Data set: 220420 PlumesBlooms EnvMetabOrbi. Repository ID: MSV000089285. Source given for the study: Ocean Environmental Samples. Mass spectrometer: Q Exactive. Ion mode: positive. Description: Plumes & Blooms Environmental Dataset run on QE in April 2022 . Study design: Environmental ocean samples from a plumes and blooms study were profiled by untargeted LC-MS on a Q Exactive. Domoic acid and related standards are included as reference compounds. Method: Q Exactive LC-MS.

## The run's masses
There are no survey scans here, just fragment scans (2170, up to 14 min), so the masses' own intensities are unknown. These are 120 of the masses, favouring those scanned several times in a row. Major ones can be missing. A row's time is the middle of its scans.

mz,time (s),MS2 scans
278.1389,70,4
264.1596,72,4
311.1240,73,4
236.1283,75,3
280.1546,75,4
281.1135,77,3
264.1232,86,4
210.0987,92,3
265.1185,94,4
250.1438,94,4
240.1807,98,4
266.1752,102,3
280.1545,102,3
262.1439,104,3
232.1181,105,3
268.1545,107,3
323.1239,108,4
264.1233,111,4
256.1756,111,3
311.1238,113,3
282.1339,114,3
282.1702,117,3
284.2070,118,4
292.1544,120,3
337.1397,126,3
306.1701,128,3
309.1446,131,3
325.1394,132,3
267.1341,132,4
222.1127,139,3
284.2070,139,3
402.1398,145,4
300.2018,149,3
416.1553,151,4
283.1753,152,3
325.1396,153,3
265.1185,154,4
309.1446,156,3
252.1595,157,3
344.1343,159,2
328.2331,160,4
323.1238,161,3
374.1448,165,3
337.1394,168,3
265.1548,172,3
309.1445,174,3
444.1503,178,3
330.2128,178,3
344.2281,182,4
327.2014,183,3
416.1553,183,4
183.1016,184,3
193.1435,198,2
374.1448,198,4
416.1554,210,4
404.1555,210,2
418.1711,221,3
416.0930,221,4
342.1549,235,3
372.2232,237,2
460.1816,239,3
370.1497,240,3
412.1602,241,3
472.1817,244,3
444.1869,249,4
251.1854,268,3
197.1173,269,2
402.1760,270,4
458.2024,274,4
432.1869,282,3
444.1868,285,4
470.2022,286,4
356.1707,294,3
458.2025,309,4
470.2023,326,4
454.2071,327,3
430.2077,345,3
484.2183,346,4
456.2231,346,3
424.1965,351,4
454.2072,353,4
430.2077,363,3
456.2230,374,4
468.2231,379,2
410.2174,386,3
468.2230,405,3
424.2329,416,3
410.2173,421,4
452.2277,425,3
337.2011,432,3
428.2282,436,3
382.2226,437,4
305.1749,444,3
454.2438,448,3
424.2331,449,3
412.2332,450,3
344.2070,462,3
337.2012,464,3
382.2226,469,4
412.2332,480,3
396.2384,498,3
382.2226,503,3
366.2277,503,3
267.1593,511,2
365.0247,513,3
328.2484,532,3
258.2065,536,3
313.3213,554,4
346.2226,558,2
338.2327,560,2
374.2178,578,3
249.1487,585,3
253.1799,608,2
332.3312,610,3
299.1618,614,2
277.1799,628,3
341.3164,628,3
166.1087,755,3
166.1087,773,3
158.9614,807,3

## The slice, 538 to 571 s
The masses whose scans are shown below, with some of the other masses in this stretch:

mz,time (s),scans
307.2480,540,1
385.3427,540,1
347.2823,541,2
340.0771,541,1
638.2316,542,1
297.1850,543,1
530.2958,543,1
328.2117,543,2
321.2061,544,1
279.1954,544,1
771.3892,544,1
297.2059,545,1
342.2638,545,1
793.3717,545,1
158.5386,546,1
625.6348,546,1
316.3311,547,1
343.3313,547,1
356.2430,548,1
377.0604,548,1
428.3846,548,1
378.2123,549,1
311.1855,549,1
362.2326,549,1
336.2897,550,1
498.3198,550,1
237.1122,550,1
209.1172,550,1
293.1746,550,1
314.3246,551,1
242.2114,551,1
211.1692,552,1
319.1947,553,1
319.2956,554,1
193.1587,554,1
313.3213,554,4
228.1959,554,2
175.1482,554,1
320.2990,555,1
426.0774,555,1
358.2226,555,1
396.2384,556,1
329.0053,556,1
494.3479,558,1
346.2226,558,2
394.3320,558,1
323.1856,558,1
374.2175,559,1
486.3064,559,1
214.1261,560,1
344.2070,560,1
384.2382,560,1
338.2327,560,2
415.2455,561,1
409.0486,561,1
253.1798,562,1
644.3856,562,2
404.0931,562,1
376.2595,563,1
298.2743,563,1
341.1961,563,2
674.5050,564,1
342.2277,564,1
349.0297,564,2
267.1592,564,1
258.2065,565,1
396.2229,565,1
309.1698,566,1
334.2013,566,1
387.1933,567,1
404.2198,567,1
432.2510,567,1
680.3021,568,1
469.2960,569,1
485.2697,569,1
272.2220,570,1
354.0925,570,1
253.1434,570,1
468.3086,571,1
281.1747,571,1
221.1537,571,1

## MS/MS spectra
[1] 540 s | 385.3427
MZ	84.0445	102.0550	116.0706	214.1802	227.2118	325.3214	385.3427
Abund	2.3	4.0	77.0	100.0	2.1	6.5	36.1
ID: C22H45N2O3+; most likely C22H44N2O3 as [M+H]+. No structure assigned. (p = 0.99). Class: Organonitrogen compounds.
Fragment ions: 116.0706 C5H10NO2+; 214.1802 C12H24NO2+; 325.3214 C20H41N2O+ loss of C2H4O2; 385.3427 C22H45N2O3+ precursor

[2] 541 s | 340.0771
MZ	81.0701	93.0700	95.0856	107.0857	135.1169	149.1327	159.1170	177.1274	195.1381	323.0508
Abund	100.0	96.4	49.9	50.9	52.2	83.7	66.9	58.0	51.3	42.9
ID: Losses from the precursor: NH3 to 323.0508. Small ions: 135.1169 C10H15+, 107.0857 C8H11+, 95.0856 C7H11+, 93.0700 C7H9+, 81.0701 C6H9+. Candidate ion formulas, none certain: C16H19ClNO3S+ 0.37.

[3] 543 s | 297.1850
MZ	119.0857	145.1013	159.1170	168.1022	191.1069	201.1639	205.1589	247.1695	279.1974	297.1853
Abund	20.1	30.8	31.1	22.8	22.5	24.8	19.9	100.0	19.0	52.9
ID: Ion formula C20H25O2+; adduct and structure open. (p = 1.00).
Fragment ions: 119.0857 C9H11+; 145.1013 C11H13+; 159.1170 C12H15+; 191.1069 C12H15O2+; 201.1639 C15H21+ loss of C5H4O2; 205.1589 C14H21O+ loss of C6H4O; 247.1695 C16H23O2+ loss of C4H2; 297.1853 C20H25O2+ precursor

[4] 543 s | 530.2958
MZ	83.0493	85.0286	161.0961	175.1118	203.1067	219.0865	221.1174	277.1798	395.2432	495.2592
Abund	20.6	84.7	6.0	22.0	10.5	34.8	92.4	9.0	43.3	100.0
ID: C26H44NO10+; most likely C26H40O10 as [M+NH4]+. No structure assigned. (p = 0.99).
Fragment ions: 83.0493 C5H7O+; 85.0286 C4H5O2+; 161.0961 C11H13O+; 175.1118 C12H15O+; 203.1067 C13H15O2+; 219.0865 C9H15O6+; 221.1174 C13H17O3+; 277.1798 C17H25O3+; 395.2432 C22H35O6+; 495.2592 C26H39O9+ loss of H2O + NH3

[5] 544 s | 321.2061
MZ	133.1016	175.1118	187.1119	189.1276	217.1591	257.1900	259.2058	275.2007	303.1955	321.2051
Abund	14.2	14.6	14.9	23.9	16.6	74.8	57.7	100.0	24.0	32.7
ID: C19H29O4+; most likely C19H28O4 as [M+H]+. No structure assigned. (p = 0.87).
Fragment ions: 133.1016 C10H13+; 175.1118 C12H15O+; 187.1119 C13H15O+; 189.1276 C13H17O+; 217.1591 C15H21O+; 257.1900 C18H25O+ loss of CH2O2 + H2O; 259.2058 C18H27O+ loss of CH2O3; 275.2007 C18H27O2+ loss of CH2O2; 303.1955 C19H27O3+ loss of H2O; 321.2051 C19H29O4+ precursor

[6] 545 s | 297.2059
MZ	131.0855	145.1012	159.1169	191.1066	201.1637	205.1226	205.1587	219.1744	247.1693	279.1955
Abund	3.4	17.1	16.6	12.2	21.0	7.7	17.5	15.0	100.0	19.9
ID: Ion formula C17H29O4+; adduct and structure open. (p = 1.00).
Fragment ions: 145.1012 C11H13+; 159.1169 C12H15+; 201.1637 C15H21+; 205.1587 C14H21O+ loss of C3H8O3; 219.1744 C15H23O+ loss of C2H6O3; 247.1693 C16H23O2+; 279.1955 C17H27O3+ loss of H2O

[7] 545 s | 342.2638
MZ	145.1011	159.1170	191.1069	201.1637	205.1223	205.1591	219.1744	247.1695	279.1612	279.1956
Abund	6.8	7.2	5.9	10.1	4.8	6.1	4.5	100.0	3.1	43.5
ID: C19H36NO4+; most likely C19H32O4 as [M+NH4]+. No structure assigned. (p = 0.90).
Fragment ions: 145.1011 C11H13+; 159.1170 C12H15+; 247.1695 C16H23O2+; 279.1956 C17H27O3+

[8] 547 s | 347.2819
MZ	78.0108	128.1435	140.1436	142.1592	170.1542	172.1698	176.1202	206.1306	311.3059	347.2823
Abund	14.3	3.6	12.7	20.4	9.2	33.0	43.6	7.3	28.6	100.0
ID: Losses from the precursor: HCl to 311.3059. Small ions: 172.1698 C10H22NO+, 170.1542 C10H20NO+, 142.1592 C9H20N+, 140.1436 C9H18N+, 128.1435 C8H18N+.

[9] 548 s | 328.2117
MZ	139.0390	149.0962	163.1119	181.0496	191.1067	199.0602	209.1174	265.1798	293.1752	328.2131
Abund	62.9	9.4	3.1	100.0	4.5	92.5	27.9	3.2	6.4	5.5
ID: C17H30NO5+; most likely C17H26O5 as [M+NH4]+. No structure assigned. (p = 0.87).
Fragment ions: 139.0390 C7H7O3+; 149.0962 C10H13O+; 199.0602 C9H11O5+; 209.1174 C12H17O3+; 293.1752 C17H25O4+ loss of H2O + NH3; 328.2131 C17H30NO5+ precursor

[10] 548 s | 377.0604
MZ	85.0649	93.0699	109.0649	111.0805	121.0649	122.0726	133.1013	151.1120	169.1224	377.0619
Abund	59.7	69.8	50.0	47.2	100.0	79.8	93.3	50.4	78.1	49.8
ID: Small ions: 169.1224 C10H17O2+, 151.1120 C10H15O+, 133.1013 C10H13+, 121.0649 C8H9O+, 111.0805 C7H11O+, 109.0649 C7H9O+, 93.0699 C7H9+, 85.0649 C5H9O+. Candidate ion formulas, none certain: C16H18BrN4O2+ 0.10.

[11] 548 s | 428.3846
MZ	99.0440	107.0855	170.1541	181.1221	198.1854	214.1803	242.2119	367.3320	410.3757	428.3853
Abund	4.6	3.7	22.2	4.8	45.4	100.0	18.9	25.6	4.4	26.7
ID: C24H50N3O3+; most likely C24H49N3O3 as [M+H]+. No structure assigned. (p = 0.72).
Fragment ions: 99.0440 C5H7O2+; 170.1541 C10H20NO+; 181.1221 C11H17O2+; 198.1854 C12H24NO+; 214.1803 C12H24NO2+; 242.2119 C14H28NO2+; 367.3320 C22H43N2O2+ loss of C2H7NO; 410.3757 C24H48N3O2+ loss of H2O; 428.3853 C24H50N3O3+ precursor

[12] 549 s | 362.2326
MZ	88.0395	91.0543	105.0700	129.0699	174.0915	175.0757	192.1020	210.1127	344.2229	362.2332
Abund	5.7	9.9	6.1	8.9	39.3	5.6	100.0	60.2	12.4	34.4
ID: Ion formula C21H32NO4+; adduct and structure open. (p = 0.99).
Fragment ions: 88.0395 C3H6NO2+; 91.0543 C7H7+; 105.0700 C8H9+; 129.0699 C10H9+; 174.0915 C11H12NO+; 175.0757 C11H11O2+; 192.1020 C11H14NO2+; 210.1127 C11H16NO3+; 344.2229 C21H30NO3+ loss of H2O; 362.2332 C21H32NO4+ precursor

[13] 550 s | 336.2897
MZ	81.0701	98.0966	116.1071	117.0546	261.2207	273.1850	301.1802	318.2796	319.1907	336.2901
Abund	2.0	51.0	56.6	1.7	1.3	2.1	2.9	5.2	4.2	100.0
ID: C21H38NO2+; most likely C21H37NO2 as [M+H]+. No structure assigned. (p = 0.98).
Fragment ions: 98.0966 C6H12N+; 116.1071 C6H14NO+; 318.2796 C21H36NO+ loss of H2O; 336.2901 C21H38NO2+ precursor

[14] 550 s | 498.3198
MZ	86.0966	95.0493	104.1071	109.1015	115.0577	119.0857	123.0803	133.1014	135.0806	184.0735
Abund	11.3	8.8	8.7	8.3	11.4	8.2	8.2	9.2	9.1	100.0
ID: C23H49NO8P+; most likely C23H48NO8P as [M+H]+. No structure assigned. (p = 0.91).
Fragment ions: 86.0966 C5H12N+; 95.0493 C6H7O+; 104.1071 C5H14NO+; 109.1015 C8H13+; 119.0857 C9H11+; 123.0803 C8H11O+; 133.1014 C10H13+; 135.0806 C9H11O+; 184.0735 C5H15NO4P+

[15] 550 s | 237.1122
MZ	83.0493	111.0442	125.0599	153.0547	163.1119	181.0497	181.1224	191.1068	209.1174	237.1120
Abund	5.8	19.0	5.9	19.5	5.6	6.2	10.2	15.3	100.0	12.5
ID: Ion formula C13H17O4+; adduct and structure open. (p = 0.99).
Fragment ions: 83.0493 C5H7O+; 111.0442 C6H7O2+; 125.0599 C7H9O2+; 153.0547 C8H9O3+ loss of C5H8O; 163.1119 C11H15O+ loss of C2H2O3; 181.0497 C9H9O4+ loss of C4H8; 181.1224 C11H17O2+ loss of C2O2; 191.1068 C12H15O2+ loss of CH2O2; 209.1174 C12H17O3+ loss of CO; 237.1120 C13H17O4+ precursor

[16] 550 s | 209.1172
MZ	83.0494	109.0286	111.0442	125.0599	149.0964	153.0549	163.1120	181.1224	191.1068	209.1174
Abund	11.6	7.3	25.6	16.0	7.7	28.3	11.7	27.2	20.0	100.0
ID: Ion formula C12H17O3+; adduct and structure open. (p = 1.00).
Fragment ions: 83.0494 C5H7O+; 109.0286 C6H5O2+; 111.0442 C6H7O2+ loss of C6H10O; 125.0599 C7H9O2+ loss of C5H8O; 149.0964 C10H13O+ loss of C2H4O2; 153.0549 C8H9O3+ loss of C4H8; 163.1120 C11H15O+ loss of CH2O2; 181.1224 C11H17O2+ loss of CO; 191.1068 C12H15O2+ loss of H2O; 209.1174 C12H17O3+ precursor

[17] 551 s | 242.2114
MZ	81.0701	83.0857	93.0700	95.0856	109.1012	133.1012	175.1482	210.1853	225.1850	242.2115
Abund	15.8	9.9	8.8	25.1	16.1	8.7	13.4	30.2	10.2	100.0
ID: Ion formula C14H28NO2+; adduct and structure open. (p = 1.00).
Fragment ions: 81.0701 C6H9+; 83.0857 C6H11+; 93.0700 C7H9+; 95.0856 C7H11+; 109.1012 C8H13+; 133.1012 C10H13+; 175.1482 C13H19+; 210.1853 C13H24NO+ loss of CH4O; 225.1850 C14H25O2+ loss of NH3; 242.2115 C14H28NO2+ precursor

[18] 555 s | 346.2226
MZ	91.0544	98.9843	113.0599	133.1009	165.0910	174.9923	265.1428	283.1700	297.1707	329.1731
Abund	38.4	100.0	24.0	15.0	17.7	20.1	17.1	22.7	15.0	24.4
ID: Ion formula C17H32NO6+; adduct and structure open. A better scan would help confirm this.

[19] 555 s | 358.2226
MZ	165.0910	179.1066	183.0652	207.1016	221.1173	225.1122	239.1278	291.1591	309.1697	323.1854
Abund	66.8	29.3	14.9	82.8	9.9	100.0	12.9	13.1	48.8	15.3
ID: Ion formula C18H32NO6+; adduct and structure open. (p = 1.00).
Fragment ions: 165.0910 C10H13O2+; 179.1066 C11H15O2+; 183.0652 C9H11O4+; 225.1122 C12H17O4+; 239.1278 C13H19O4+; 291.1591 C17H23O4+; 309.1697 C17H25O5+; 323.1854 C18H27O5+ loss of H2O + NH3

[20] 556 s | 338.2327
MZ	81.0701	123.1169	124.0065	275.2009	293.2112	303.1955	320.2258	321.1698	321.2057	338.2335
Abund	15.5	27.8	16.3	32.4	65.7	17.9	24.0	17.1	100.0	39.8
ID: Ion formula C19H32NO4+; adduct and structure open. (p = 1.00).
Fragment ions: 81.0701 C6H9+; 123.1169 C9H15+; 275.2009 C18H27O2+ loss of CH5NO2; 293.2112 C18H29O3+ loss of CH3NO; 303.1955 C19H27O3+ loss of H2O + NH3; 321.2057 C19H29O4+ loss of NH3; 338.2335 C19H32NO4+ precursor

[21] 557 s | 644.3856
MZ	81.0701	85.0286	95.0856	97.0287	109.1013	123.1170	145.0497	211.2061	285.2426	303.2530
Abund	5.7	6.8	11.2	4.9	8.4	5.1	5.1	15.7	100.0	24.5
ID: Tentative composition C29H58NO14+.
Fragment ions: 81.0701 C6H9+; 85.0286 C4H5O2+; 95.0856 C7H11+; 97.0287 C5H5O2+; 109.1013 C8H13+; 123.1170 C9H15+; 145.0497 C6H9O4+; 211.2061 C14H27O+; 285.2426 C17H33O3+; 303.2530 C17H35O4+

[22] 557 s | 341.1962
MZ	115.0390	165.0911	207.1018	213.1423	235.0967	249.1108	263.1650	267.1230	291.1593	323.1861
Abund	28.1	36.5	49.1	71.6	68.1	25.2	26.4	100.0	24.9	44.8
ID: C18H29O6+; most likely C18H28O6 as [M+H]+. No structure assigned. (p = 0.86).
Fragment ions: 115.0390 C5H7O3+; 165.0911 C10H13O2+; 207.1018 C12H15O3+; 263.1650 C16H23O3+ loss of C2H6O3; 267.1230 C14H19O5+ loss of C4H10O; 291.1593 C17H23O4+; 323.1861 C18H27O5+ loss of H2O

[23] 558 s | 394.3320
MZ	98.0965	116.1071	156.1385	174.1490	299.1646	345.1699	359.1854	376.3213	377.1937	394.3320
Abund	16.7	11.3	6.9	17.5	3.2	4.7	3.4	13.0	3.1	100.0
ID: C24H44NO3+; most likely C24H43NO3 as [M+H]+. No structure assigned. (p = 0.85).
Fragment ions: 98.0965 C6H12N+; 116.1071 C6H14NO+; 156.1385 C9H18NO+; 174.1490 C9H20NO2+; 376.3213 C24H42NO2+ loss of H2O; 394.3320 C24H44NO3+ precursor

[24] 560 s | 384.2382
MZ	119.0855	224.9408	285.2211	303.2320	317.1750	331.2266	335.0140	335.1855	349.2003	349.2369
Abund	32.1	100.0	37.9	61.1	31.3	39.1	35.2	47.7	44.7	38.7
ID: C20H34NO6+; most likely C20H30O6 as [M+NH4]+. No structure assigned. (p = 0.81).
Fragment ions: 119.0855 C9H11+; 317.1750 C19H25O4+; 335.1855 C19H27O5+

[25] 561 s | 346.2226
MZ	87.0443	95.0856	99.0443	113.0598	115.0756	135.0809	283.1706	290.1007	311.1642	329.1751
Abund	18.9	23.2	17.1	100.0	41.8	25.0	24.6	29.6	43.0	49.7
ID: C17H32NO6+; most likely C17H28O6 as [M+NH4]+. No structure assigned. A better scan would help confirm this. (p = 0.89).
Fragment ions: 87.0443 C4H7O2+; 95.0856 C7H11+; 99.0443 C5H7O2+; 113.0598 C6H9O2+; 115.0756 C6H11O2+; 135.0809 C9H11O+

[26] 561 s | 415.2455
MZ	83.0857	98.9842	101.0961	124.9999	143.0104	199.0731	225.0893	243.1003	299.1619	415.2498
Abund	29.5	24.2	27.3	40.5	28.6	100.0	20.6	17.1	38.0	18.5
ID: [M+H]+ of C18H39O8P; probably bis(2-butoxyethyl) 2-(3-hydroxybutoxy)ethyl phosphate, CCCCOCCOP(=O)(OCCOCCCC)OCCOCCC(C)O or a near isomer. (p = 0.79).
Fragment ions: 83.0857 C6H11+; 98.9842 H4O4P+; 101.0961 C6H13O+; 124.9999 C2H6O4P+; 143.0104 C2H8O5P+; 199.0731 C6H16O5P+; 225.0893 C8H18O5P+; 243.1003 C8H20O6P+; 299.1619 C12H28O6P+; 415.2498 C18H40O8P+ precursor

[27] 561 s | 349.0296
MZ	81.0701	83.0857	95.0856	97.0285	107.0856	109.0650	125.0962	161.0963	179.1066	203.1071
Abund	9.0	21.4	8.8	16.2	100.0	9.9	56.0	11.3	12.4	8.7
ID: Small ions: 125.0962 C8H13O+, 109.0650 C7H9O+, 107.0856 C8H11+, 97.0285 C5H5O2+, 95.0856 C7H11+, 83.0857 C6H11+, 81.0701 C6H9+. Candidate ion formulas, none certain: C14H14BrN4O2+ 0.29.

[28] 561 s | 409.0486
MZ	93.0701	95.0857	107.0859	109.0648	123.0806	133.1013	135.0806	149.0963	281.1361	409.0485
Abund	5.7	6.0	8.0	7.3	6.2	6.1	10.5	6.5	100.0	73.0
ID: Small ions: 149.0963 C10H13O+, 135.0806 C9H11O+, 133.1013 C10H13+, 123.0806 C8H11O+, 109.0648 C7H9O+, 107.0859 C8H11+, 95.0857 C7H11+, 93.0701 C7H9+.

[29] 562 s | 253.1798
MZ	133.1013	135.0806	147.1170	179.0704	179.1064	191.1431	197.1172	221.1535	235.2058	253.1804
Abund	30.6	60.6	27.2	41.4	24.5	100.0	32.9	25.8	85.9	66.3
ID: C15H25O3+; most likely C15H24O3 as [M+H]+. No structure assigned. (p = 0.95).
Fragment ions: 133.1013 C10H13+; 135.0806 C9H11O+; 147.1170 C11H15+; 179.1064 C11H15O2+ loss of C4H10O; 191.1431 C13H19O+ loss of C2H6O2; 197.1172 C11H17O3+ loss of C4H8; 221.1535 C14H21O2+ loss of CH4O; 253.1804 C15H25O3+ precursor

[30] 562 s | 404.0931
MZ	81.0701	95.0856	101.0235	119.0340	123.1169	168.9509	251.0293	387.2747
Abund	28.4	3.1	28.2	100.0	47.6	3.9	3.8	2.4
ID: Candidate ion formulas, none certain: C10H24NNaO12P+ 0.53. Top candidate: [M+Na]+ of C10H24NO12P. Under C10H24NNaO12P+: fragment formulas: 123.1169 C9H15+, 119.0340 C4H7O4+, 101.0235 C4H5O3+, 81.0701 C6H9+.

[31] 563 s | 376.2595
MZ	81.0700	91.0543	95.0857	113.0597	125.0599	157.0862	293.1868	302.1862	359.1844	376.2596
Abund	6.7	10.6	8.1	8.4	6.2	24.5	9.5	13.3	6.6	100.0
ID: C21H34N3O3+; most likely C21H33N3O3 as [M+H]+. No structure assigned. A better scan would help confirm this. (p = 0.78).
Fragment ions: 81.0700 C6H9+; 91.0543 C7H7+; 95.0857 C7H11+; 113.0597 C6H9O2+; 125.0599 C7H9O2+; 157.0862 C8H13O3+; 293.1868 C16H25N2O3+ loss of C5H9N; 302.1862 C17H24N3O2+ loss of C4H10O; 376.2596 C21H34N3O3+ precursor
Ranked candidates for C21H33N3O3 [M+H]+: CC(C)(C)C(=O)Nc1cc(NC(=O)C(C)(C)C)cc(NC(=O)C(C)(C)C)c1: 0.19; none of these: 0.81

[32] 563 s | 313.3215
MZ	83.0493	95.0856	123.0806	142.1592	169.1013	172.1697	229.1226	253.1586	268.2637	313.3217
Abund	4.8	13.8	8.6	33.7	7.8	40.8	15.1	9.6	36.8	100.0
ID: C19H41N2O+; most likely C19H40N2O as [M+H]+. No structure assigned. (p = 0.94).
Fragment ions: 83.0493 C5H7O+; 95.0856 C7H11+; 123.0806 C8H11O+; 142.1592 C9H20N+; 172.1697 C10H22NO+; 268.2637 C17H34NO+ loss of C2H7N; 313.3217 C19H41N2O+ precursor

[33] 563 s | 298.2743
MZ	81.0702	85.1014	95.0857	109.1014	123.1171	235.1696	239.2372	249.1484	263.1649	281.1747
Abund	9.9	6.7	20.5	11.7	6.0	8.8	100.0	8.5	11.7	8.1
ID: Ion formula C18H36NO2+; adduct and structure open. (p = 0.98).
Fragment ions: 81.0702 C6H9+; 85.1014 C6H13+; 95.0857 C7H11+; 109.1014 C8H13+; 123.1171 C9H15+; 239.2372 C16H31O+ loss of C2H5NO

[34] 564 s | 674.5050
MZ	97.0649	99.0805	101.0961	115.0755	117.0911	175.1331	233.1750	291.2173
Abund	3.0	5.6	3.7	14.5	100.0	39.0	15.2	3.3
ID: Likely PPG (11), CC(O)COC(C)COC(C)COC(C)COC(C)COC(C)COC(C)COC(C)COC(C)COC(C)COC(C)CO (C33H68O12, [M+NH4]+). (p = 0.71).
Fragment ions: 99.0805 C6H11O+; 115.0755 C6H11O2+; 117.0911 C6H13O2+; 175.1331 C9H19O3+; 233.1750 C12H25O4+
Ranked candidates for C33H68O12 [M+NH4]+: PPG (11), CC(O)COC(C)COC(C)COC(C)COC(C)COC(C)COC(C)COC(C)COC(C)COC(C)COC(C)CO: 0.71; none of these: 0.29

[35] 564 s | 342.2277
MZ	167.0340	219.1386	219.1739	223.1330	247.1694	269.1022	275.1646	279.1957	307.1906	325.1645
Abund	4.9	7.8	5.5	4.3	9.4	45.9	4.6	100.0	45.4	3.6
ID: C18H32NO5+; most likely C18H28O5 as [M+NH4]+. No structure assigned. (p = 0.99).
Fragment ions: 167.0340 C8H7O4+; 219.1739 C15H23O+; 223.1330 C13H19O3+; 247.1694 C16H23O2+; 275.1646 C17H23O3+; 279.1957 C17H27O3+ loss of CH5NO2; 307.1906 C18H27O4+ loss of H2O + NH3

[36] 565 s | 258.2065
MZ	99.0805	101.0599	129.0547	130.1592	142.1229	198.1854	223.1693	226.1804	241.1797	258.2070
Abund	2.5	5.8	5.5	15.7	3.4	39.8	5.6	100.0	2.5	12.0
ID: Ion formula C14H28NO3+; adduct and structure open. (p = 1.00).
Fragment ions: 101.0599 C5H9O2+; 129.0547 C6H9O3+; 130.1592 C8H20N+; 198.1854 C12H24NO+ loss of C2H4O2; 223.1693 C14H23O2+ loss of H2O + NH3; 226.1804 C13H24NO2+ loss of CH4O; 258.2070 C14H28NO3+ precursor

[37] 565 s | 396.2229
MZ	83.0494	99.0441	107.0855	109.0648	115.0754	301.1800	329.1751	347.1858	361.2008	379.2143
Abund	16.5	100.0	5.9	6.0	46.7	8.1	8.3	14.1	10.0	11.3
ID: Tentative composition C17H34NO9+. (p = 0.74).
Fragment ions: 83.0494 C5H7O+; 99.0441 C5H7O2+; 107.0855 C8H11+; 109.0648 C7H9O+; 115.0754 C6H11O2+

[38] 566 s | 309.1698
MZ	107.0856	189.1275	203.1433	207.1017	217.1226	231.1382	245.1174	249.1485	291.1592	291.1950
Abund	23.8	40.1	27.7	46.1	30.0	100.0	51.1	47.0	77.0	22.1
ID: Ion formula C17H25O5+; adduct and structure open. (p = 1.00).
Fragment ions: 107.0856 C8H11+; 189.1275 C13H17O+; 203.1433 C14H19O+; 207.1017 C12H15O3+; 217.1226 C14H17O2+ loss of C3H8O3; 231.1382 C15H19O2+ loss of C2H6O3; 245.1174 C15H17O3+; 249.1485 C15H21O3+ loss of C2H4O2; 291.1592 C17H23O4+ loss of H2O

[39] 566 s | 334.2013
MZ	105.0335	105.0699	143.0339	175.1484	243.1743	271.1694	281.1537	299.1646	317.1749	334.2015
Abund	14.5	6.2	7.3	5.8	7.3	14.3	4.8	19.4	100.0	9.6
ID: C19H28NO4+; most likely C19H24O4 as [M+NH4]+. No structure assigned. (p = 0.98).
Fragment ions: 105.0335 C7H5O+; 105.0699 C8H9+; 143.0339 C6H7O4+; 175.1484 C13H19+; 243.1743 C17H23O+ loss of C2H5NO3; 271.1694 C18H23O2+ loss of CH5NO2; 281.1537 C19H21O2+ loss of 2 H2O + NH3; 299.1646 C19H23O3+ loss of H2O + NH3; 317.1749 C19H25O4+ loss of NH3; 334.2015 C19H28NO4+ precursor

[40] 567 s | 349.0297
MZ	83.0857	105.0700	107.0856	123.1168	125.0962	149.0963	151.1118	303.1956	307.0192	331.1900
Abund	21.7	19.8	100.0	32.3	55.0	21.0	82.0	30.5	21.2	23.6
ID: Losses from the precursor: C2H2O to 307.0192. Small ions: 125.0962 C8H13O+, 123.1168 C9H15+, 107.0856 C8H11+, 105.0700 C8H9+, 83.0857 C6H11+. Candidate ion formulas, none certain: C10H15NaO10P+ 0.19.

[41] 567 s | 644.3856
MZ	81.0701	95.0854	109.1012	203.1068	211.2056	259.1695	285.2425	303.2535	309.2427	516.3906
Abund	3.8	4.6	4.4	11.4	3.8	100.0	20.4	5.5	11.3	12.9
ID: Tentative composition C29H58NO14+.
Fragment ions: 95.0854 C7H11+; 109.1012 C8H13+; 203.1068 C13H15O2+; 259.1695 C17H23O2+; 285.2425 C17H33O3+; 303.2535 C17H35O4+; 309.2427 C19H33O3+

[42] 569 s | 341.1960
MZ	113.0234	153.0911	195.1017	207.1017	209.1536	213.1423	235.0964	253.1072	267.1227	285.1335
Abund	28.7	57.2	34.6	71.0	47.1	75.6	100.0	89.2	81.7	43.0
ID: Ion formula C18H29O6+; adduct and structure open. (p = 0.91).
Fragment ions: 113.0234 C5H5O3+; 153.0911 C9H13O2+; 195.1017 C11H15O3+; 207.1017 C12H15O3+; 209.1536 C13H21O2+; 253.1072 C13H17O5+ loss of C5H12O; 267.1227 C14H19O5+ loss of C4H10O; 285.1335 C14H21O6+ loss of C4H8

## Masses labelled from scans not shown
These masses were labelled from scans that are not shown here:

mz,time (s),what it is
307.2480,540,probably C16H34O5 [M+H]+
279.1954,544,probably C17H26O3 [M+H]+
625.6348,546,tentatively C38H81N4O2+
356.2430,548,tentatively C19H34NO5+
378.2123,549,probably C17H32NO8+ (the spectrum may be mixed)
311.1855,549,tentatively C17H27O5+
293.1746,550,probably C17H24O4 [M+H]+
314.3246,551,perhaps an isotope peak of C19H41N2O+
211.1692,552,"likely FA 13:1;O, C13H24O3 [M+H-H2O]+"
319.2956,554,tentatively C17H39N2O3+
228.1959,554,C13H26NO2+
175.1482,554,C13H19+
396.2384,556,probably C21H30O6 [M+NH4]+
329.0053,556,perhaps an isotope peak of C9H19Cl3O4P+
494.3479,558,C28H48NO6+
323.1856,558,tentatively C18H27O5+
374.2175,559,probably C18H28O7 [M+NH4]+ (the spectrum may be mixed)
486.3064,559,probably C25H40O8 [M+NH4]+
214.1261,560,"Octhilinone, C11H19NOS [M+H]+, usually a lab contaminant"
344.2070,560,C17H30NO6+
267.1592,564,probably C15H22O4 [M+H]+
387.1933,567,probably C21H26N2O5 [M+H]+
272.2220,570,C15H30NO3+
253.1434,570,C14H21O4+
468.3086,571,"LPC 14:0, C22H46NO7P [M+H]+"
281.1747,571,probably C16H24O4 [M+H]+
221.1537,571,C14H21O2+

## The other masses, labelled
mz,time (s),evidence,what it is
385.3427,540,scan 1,probably C22H44N2O3 [M+H]+
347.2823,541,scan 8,not assigned
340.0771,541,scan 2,not assigned
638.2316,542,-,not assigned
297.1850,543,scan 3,C20H25O2+
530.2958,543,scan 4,probably C26H40O10 [M+NH4]+
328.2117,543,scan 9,probably C17H26O5 [M+NH4]+
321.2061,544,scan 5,probably C19H28O4 [M+H]+
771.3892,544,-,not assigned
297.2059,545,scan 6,C17H29O4+
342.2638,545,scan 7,probably C19H32O4 [M+NH4]+
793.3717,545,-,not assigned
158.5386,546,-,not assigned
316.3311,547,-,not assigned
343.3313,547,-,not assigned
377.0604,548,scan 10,not assigned
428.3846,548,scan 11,probably C24H49N3O3 [M+H]+
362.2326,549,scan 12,C21H32NO4+
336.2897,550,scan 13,probably C21H37NO2 [M+H]+
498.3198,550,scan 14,probably C23H48NO8P [M+H]+
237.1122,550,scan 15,C13H17O4+
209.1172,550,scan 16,C12H17O3+
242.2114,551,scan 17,C14H28NO2+
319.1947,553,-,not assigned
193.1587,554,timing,probably [M+H-2H2O]+ of the molecule that gives 211.1692 (likely FA 13:1;O)
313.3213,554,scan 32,probably C19H40N2O [M+H]+
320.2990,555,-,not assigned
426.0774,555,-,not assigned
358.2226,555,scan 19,C18H32NO6+
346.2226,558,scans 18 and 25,probably C17H28O6 [M+NH4]+
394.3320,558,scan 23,probably C24H43NO3 [M+H]+
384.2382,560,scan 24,probably C20H30O6 [M+NH4]+
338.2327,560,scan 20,C19H32NO4+
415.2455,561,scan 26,"likely bis(2-butoxyethyl) 2-(3-hydroxybutoxy)ethyl phosphate or an isomer, C18H39O8P [M+H]+, usually a lab contaminant"
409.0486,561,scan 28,not assigned
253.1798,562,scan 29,probably C15H24O3 [M+H]+
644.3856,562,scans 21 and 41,tentatively C29H58NO14+
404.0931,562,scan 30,not assigned
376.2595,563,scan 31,probably C21H33N3O3 [M+H]+
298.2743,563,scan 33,C18H36NO2+
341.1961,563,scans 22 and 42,probably C18H28O6 [M+H]+
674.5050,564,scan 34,"likely PPG (11), C33H68O12 [M+NH4]+, usually a lab contaminant"
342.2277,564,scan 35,probably C18H28O5 [M+NH4]+
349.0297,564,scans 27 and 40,not assigned
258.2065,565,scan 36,C14H28NO3+
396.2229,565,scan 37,tentatively C17H34NO9+
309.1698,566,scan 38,C17H25O5+
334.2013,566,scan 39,probably C19H24O4 [M+NH4]+
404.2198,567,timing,probably [M+NH4]+ of the molecule that gives 387.1933 (C21H26N2O5)
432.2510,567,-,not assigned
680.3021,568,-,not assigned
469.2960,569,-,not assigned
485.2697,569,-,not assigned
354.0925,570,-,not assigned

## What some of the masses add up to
- At 552 s, 2 masses probably come from one molecule, likely FA 13:1;O (C13H24O3): 211.1692 [M+H-H2O]+ and 193.1587 [M+H-2H2O]+.
- At 567 s, 2 masses probably come from one molecule, C21H26N2O5: 387.1933 [M+H]+ and 404.2198 [M+NH4]+.